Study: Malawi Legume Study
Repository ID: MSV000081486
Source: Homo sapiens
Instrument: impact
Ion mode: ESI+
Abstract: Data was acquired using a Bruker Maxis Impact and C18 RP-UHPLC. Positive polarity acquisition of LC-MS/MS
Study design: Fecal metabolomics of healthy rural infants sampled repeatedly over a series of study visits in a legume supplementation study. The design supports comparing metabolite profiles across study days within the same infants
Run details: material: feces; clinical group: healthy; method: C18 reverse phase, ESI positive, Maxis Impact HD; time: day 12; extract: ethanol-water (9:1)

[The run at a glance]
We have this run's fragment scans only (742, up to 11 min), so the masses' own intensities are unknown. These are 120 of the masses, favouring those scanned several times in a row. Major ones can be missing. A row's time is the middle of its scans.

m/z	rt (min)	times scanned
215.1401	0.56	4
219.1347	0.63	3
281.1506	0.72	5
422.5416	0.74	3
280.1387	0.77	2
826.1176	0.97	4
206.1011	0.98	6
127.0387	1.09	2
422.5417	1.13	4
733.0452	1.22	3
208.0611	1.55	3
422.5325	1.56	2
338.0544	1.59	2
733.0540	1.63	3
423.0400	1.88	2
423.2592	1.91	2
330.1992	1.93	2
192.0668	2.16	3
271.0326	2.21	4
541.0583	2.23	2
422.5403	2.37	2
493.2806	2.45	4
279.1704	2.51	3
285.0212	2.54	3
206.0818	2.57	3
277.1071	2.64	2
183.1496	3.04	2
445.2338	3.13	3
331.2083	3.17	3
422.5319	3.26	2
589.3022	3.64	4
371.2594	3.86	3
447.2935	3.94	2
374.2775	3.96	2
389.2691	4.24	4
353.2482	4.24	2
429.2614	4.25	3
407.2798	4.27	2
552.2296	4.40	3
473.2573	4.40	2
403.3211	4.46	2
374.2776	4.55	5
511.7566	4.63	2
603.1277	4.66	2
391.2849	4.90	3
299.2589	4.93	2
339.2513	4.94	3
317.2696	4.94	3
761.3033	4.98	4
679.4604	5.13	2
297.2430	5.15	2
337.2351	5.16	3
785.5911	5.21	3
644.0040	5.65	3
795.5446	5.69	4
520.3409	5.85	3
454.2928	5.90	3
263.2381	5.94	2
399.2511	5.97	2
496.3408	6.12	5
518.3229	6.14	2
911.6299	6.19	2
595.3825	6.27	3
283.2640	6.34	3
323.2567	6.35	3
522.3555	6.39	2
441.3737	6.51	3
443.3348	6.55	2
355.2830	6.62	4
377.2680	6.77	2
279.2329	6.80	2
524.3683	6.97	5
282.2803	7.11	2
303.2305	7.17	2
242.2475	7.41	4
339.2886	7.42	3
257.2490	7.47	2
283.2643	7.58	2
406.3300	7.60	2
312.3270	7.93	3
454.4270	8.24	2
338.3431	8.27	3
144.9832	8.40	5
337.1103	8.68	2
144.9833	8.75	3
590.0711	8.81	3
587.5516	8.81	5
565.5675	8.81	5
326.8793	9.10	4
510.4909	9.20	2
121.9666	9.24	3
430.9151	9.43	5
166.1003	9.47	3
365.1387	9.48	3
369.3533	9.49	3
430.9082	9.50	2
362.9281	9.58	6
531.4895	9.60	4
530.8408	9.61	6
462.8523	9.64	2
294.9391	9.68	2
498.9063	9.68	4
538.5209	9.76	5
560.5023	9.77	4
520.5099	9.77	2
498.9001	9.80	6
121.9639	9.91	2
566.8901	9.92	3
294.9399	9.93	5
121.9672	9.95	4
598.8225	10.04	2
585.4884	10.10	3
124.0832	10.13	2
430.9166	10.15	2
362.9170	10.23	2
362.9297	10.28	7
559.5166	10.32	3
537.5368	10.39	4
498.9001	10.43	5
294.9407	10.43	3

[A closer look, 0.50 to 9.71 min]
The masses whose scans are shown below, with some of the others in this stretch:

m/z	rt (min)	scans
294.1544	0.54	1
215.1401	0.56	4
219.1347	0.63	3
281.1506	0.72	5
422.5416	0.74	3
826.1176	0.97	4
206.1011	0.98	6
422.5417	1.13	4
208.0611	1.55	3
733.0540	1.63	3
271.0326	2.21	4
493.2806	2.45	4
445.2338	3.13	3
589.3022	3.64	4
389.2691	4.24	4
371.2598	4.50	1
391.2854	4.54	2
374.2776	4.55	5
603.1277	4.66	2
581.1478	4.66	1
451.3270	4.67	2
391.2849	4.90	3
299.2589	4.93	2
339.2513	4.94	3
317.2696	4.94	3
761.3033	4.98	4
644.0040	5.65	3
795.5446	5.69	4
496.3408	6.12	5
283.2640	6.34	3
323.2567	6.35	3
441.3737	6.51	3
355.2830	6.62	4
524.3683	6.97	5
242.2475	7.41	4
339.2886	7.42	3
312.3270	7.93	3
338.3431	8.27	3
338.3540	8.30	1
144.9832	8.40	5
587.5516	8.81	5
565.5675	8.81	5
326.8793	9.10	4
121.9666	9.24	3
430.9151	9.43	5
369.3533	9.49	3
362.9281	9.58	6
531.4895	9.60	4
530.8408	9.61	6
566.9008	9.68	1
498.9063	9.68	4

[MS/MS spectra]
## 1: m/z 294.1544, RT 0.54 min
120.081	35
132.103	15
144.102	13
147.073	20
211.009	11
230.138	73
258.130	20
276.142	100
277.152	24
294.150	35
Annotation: Ion C12H24NO7+, likely [M+H]+ of C12H23NO7; structure open.

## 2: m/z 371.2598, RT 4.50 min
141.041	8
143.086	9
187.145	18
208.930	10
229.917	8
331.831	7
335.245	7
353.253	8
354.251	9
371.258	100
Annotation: The ion is C24H35O3+. A better scan would help confirm this.

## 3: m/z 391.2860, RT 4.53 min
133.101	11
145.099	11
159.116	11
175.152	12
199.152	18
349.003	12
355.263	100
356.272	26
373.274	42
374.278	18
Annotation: Ion C24H39O4+, likely [M+H]+ of C24H38O4; structure open. Class: Steroids and steroid derivatives.
Annotated peaks:
133.101: C10H13+
159.116: C12H15+
355.263: C24H35O2+
373.274: C24H37O3+

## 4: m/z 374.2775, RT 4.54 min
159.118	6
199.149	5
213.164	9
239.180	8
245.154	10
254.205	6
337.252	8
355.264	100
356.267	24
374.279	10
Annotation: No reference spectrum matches. Tentative formulas, best first: C22H36N3O2+, score 0.61. If right, neutral C22H35N3O2, [M+H]+. If C22H36N3O2+: assigned ions: 245.154 C16H21O2+, 239.180 C18H23+, 213.164 C16H21+, 199.149 C15H19+, 159.118 C12H15+.

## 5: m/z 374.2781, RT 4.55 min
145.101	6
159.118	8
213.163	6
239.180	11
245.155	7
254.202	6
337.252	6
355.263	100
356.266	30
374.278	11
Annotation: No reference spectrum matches. Tentative formulas, best first: C22H36N3O2+, score 0.26. By mass alone: 159.118 C12H15+, 145.101 C11H13+.

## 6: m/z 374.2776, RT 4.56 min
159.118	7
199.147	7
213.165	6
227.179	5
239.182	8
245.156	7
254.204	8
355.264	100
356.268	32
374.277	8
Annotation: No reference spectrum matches. Tentative formulas, best first: C22H36N3O2+, score 0.28.

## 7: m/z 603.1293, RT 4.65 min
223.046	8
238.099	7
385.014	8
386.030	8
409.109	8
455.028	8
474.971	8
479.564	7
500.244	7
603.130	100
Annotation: The ion is C27H28N6NaO3S3+. This ion alone may not settle the call.

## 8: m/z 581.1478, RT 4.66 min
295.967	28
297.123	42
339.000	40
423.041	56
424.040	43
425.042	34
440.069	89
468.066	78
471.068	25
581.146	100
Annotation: Tentative composition C27H29N6O3S3+. A better scan would help confirm this.
Annotated peaks:
297.123: C17H17N2O3+
423.041: C20H15N4OS3+
440.069: C20H18N5OS3+
468.066: C26H18N3S3+
581.146: C27H29N6O3S3+ precursor
Structure candidates for C27H28N6O3S3 [M+H]+, most likely first:
Bathiapeptide A2, CCC(C)C1NC(=O)C(Cc2ccccc2)NC(=O)c2csc(n2)-c2csc(n2)-c2csc(n2)C(C)NC1=O 0.25
other 0.75

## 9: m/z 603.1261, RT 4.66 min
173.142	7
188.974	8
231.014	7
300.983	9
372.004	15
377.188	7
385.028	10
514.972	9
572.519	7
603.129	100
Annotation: Tentative composition C27H28N6NaO3S3+. This ion alone may not settle the call.

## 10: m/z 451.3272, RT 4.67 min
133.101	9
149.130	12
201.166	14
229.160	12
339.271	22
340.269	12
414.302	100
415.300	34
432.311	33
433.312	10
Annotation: [M+H]+ of C26H43NO5; a weak lead is Glycoursodeoxycholic acid, CC(CCC(=O)NCC(=O)O)C1CCC2C3C(O)CC4CC(O)CCC4(C)C3CCC12C or something close to it. The selected precursor is its M+1 isotope peak.

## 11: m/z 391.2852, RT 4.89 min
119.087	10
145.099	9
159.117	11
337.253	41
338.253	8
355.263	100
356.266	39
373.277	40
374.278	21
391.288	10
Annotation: The ion is C24H39O4+. Class: Steroids and steroid derivatives. A better scan would help confirm this.
Annotated peaks:
119.087: C9H11+
159.117: C12H15+
337.253: C24H33O+
355.263: C24H35O2+
373.277: C24H37O3+
391.288: C24H39O4+ precursor
Structure candidates for C24H38O4 [M+H]+, most likely first:
3a,7k-chenodeoxy-cholic-acid, CC(CCC(=O)O)C1CCC2C3C(=O)CC4CC(O)CCC4(C)C3CCC12C 0.09
CC(CCC(=O)O)C1CCC2C3CC(=O)C4CC(O)CCC4(C)C3CCC12C 0.05
3beta-Hydroxy-11-oxo-5beta-cholan-24-oic Acid, CC(CCC(=O)O)C1CCC2C3CCC4CC(O)CCC4(C)C3C(=O)CC12C 0.03
other 0.83

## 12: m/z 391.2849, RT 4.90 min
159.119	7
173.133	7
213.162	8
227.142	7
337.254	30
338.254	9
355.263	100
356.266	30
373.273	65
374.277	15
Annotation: Likely cholic acid, CC(CCC(=O)O)C1CCC2C3C(O)CC4CC(O)CCC4(C)C3CC(O)C12C or a close isomer (C24H40O5, [M+H-H2O]+). Class: Steroids and steroid derivatives.
Annotated peaks:
173.133: C13H17+
213.162: C16H21+
337.254: C24H33O+
355.263: C24H35O2+
373.273: C24H37O3+
Structure candidates, most likely first:
cholic acid, CC(CCC(=O)O)C1CCC2C3C(O)CC4CC(O)CCC4(C)C3CC(O)C12C as [M+H-H2O]+ 0.35
CC(CCC(=O)O)C1CCC2C3CCC4CC(O)CCC4(C)C34OC4CC12C as [M+H]+ 0.04
3beta-Hydroxy-11-oxo-5beta-cholan-24-oic Acid, CC(CCC(=O)O)C1CCC2C3CCC4CC(O)CCC4(C)C3C(=O)CC12C as [M+H]+ 0.04
CC(CCC(=O)O)C1CCC2C3C(O)CC4CC(O)CCC4(C)C3C(O)CC12C as [M+H-H2O]+ 0.04
3alpha,12alpha,15alpha-Trihydroxy-5beta-cholan-24-oic Acid, CC(CCC(=O)O)C1CC(O)C2C3CCC4CC(O)CCC4(C)C3CC(O)C12C as [M+H-H2O]+ 0.04
other 0.49

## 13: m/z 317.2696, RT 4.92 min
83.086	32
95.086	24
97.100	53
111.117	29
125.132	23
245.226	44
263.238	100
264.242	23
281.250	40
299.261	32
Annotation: Ion C18H37O4+, likely [M+H]+ of C18H36O4; structure open. Class: Fatty Acyls.
Annotated peaks:
83.086: C6H11+
95.086: C7H11+
97.100: C7H13+
111.117: C8H15+
125.132: C9H17+
245.226: C18H29+
263.238: C18H31O+
281.250: C18H33O2+
299.261: C18H35O3+
Structure candidates for C18H36O4 [M+H]+, most likely first:
9,10-Dihydroxystearic acid, CCCCCCCCC(O)C(O)CCCCCCCC(=O)O 0.11
10,13-dihydroxyoctadecanoic acid, CCCCCC(O)CCC(O)CCCCCCCCC(=O)O 0.08
8,11-dihydroxyoctadecanoic acid, CCCCCCCC(O)CCC(O)CCCCCCC(=O)O 0.06
10,12-dihydroxyoctadecanoic acid, CCCCCCC(O)CC(O)CCCCCCCCC(=O)O 0.06
9,12-dihydroxy stearic acid, CCCCCCC(O)CCC(O)CCCCCCCC(=O)O 0.05
other 0.64

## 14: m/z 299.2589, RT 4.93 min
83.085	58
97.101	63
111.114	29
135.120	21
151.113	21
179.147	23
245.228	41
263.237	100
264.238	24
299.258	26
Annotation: Elutes with scan 13, and together they fit one molecule, C18H36O4, as [M+H]+ there and [M+H-H2O]+ here. So this ion is probably C18H35O3+.
Annotated peaks:
83.085: C6H11+
97.101: C7H13+
151.113: C10H15O+
245.228: C18H29+
263.237: C18H31O+
299.258: C18H35O3+ precursor

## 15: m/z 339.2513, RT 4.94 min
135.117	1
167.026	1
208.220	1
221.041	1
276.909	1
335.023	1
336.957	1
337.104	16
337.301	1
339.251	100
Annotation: Elutes with scan 13, and together they fit one molecule, C18H36O4, as [M+H]+ there and [M+Na]+ here. That would make the ion C18H36NaO4+.

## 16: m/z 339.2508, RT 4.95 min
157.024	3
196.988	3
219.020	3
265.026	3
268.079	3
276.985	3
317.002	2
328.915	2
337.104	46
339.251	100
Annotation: Elutes with scan 13, and the two masses fit one molecule, C18H36O4, as [M+H]+ there and [M+Na]+ here. So this ion is probably C18H36NaO4+.

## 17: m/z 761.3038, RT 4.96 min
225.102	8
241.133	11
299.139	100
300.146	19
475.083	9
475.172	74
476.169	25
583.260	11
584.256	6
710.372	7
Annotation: Ion C39H45N4O12+, likely [M+H]+ of C39H44N4O12; structure open. Class: Tetrapyrroles and derivatives.
Annotated peaks:
225.102: C14H13N2O+
241.133: C15H17N2O+
299.139: C17H19N2O3+
584.256: C37H34N3O4+
Structure candidates for C39H44N4O12 [M+H]+, most likely first:
Bilirubin glucuronide, C=CC1=C(C)C(=Cc2[nH]c(Cc3[nH]c(C=C4NC(=O)C(C)=C4C=C)c(C)c3CCC(=O)O)c(CCC(=O)OC3OC(C(=O)O)C(O)C(O)C3O)c2C)NC1=O 0.27
mono(glucosyluronic acid)bilirubin, C=CC1=C(C)C(=Cc2[nH]c(Cc3[nH]c(C=C4NC(=O)C(C)=C4C=C)c(C)c3CCC(=O)OC3OC(C(=O)O)C(O)C(O)C3O)c(CCC(=O)O)c2C)NC1=O 0.16
C=CC1=C(C)C(=Cc2[nH]c(Cc3[nH]c(C=C4NC(=O)C(C)=C4C=C)c(C)c3CCC(=O)O)c(CCC(=O)OC3C(O)OC(C(=O)O)C(O)C3O)c2C)NC1=O 0.07
C=CC1=C(C)C(=Cc2[nH]c(Cc3[nH]c(C=C4NC(=O)C(C)=C4C=C)c(C)c3CCC(=O)OC3C(O)C(O)OC(C(=O)O)C3O)c(CCC(=O)O)c2C)NC1=O 0.04
C=CC1=C(C)C(=Cc2[nH]c(Cc3[nH]c(C=C4NC(=O)C(C)=C4C=C)c(C)c3CCC(=O)O)c(CCC(=O)OC3C(O)C(O)OC(C(=O)O)C3O)c2C)NC1=O 0.04
other 0.42

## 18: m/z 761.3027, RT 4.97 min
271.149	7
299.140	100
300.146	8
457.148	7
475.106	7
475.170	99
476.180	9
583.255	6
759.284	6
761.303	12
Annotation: [M+H]+ of C39H44N4O12; a weak lead is Bilirubin glucuronide, C=CC1=C(C)C(=Cc2[nH]c(Cc3[nH]c(C=C4NC(=O)C(C)=C4C=C)c(C)c3CCC(=O)O)c(CCC(=O)OC3OC(C(=O)O)C(O)C(O)C3O)c2C)NC1=O or something close to it. Class: Tetrapyrroles and derivatives.
Annotated peaks:
299.140: C17H19N2O3+
761.303: C39H45N4O12+ precursor
Structure candidates for C39H44N4O12 [M+H]+, most likely first:
Bilirubin glucuronide, C=CC1=C(C)C(=Cc2[nH]c(Cc3[nH]c(C=C4NC(=O)C(C)=C4C=C)c(C)c3CCC(=O)O)c(CCC(=O)OC3OC(C(=O)O)C(O)C(O)C3O)c2C)NC1=O 0.22
mono(glucosyluronic acid)bilirubin, C=CC1=C(C)C(=Cc2[nH]c(Cc3[nH]c(C=C4NC(=O)C(C)=C4C=C)c(C)c3CCC(=O)OC3OC(C(=O)O)C(O)C(O)C3O)c(CCC(=O)O)c2C)NC1=O 0.21
C=CC1=C(C)C(=Cc2[nH]c(Cc3[nH]c(C=C4NC(=O)C(C)=C4C=C)c(C)c3CCC(=O)O)c(CCC(=O)OC3C(O)C(O)OC(C(=O)O)C3O)c2C)NC1=O 0.03
C=CC1=C(C)C(=Cc2[nH]c(Cc3[nH]c(C=C4NC(=O)C(C)=C4C=C)c(C)c3CCC(=O)O)c(CCC(=O)OC3C(O)OC(C(=O)O)C(O)C3O)c2C)NC1=O 0.03
other 0.51

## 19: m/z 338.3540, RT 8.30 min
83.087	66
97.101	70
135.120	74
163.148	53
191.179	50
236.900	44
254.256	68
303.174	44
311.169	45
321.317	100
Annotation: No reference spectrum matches. Formula: undetermined. By mass alone: 97.101 C7H13+.

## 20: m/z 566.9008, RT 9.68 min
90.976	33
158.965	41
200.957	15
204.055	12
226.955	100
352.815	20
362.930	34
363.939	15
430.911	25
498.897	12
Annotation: Reads as inorganic or metal-containing ion. A better scan would help confirm this.

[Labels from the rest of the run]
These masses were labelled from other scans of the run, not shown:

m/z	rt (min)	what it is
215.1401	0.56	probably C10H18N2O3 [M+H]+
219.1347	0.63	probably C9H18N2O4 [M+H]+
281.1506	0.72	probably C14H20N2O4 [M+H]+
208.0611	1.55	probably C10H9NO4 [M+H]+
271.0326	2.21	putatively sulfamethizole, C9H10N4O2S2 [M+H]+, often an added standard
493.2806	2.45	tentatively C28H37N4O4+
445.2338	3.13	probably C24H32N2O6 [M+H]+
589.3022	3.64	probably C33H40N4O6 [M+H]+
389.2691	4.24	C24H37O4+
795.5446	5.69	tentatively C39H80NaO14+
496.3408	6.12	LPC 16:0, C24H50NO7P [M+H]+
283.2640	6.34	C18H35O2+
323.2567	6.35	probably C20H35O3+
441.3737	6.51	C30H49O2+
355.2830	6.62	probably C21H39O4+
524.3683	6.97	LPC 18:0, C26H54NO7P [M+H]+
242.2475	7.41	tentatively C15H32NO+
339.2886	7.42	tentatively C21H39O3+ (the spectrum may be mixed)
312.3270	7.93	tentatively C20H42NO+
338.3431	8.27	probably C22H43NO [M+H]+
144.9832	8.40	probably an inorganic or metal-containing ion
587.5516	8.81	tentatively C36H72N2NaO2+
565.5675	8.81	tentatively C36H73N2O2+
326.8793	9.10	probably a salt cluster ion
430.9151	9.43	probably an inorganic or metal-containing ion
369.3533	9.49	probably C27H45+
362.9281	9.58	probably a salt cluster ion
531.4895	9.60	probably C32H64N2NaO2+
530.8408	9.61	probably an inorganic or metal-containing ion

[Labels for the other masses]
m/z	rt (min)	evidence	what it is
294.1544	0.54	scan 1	probably C12H23NO7 [M+H]+
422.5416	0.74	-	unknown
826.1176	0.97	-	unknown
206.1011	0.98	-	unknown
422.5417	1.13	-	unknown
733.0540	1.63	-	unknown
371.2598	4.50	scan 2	probably C24H35O3+
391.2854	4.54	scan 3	probably C24H38O4 [M+H]+
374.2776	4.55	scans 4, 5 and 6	unknown
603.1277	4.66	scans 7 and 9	probably C27H28N6NaO3S3+
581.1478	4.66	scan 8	tentatively C27H29N6O3S3+
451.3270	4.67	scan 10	perhaps an isotope peak of C26H44NO5+
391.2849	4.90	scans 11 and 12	likely cholic acid or an isomer, C24H40O5 [M+H-H2O]+
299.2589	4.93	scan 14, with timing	probably [M+H-H2O]+ of the molecule that gives 317.2696 (C18H36O4)
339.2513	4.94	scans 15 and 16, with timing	probably [M+Na]+ of the molecule that gives 317.2696 (C18H36O4)
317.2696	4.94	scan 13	probably C18H36O4 [M+H]+
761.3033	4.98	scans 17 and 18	tentatively Bilirubin glucuronide or an isomer, C39H44N4O12 [M+H]+
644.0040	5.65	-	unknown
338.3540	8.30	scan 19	unknown
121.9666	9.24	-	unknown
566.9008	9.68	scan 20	probably an inorganic or metal-containing ion
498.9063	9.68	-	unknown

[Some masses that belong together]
- At 4.94 min, 3 masses probably come from one molecule, C18H36O4: 317.2696 [M+H]+, 339.2513 [M+Na]+ and 299.2589 [M+H-H2O]+.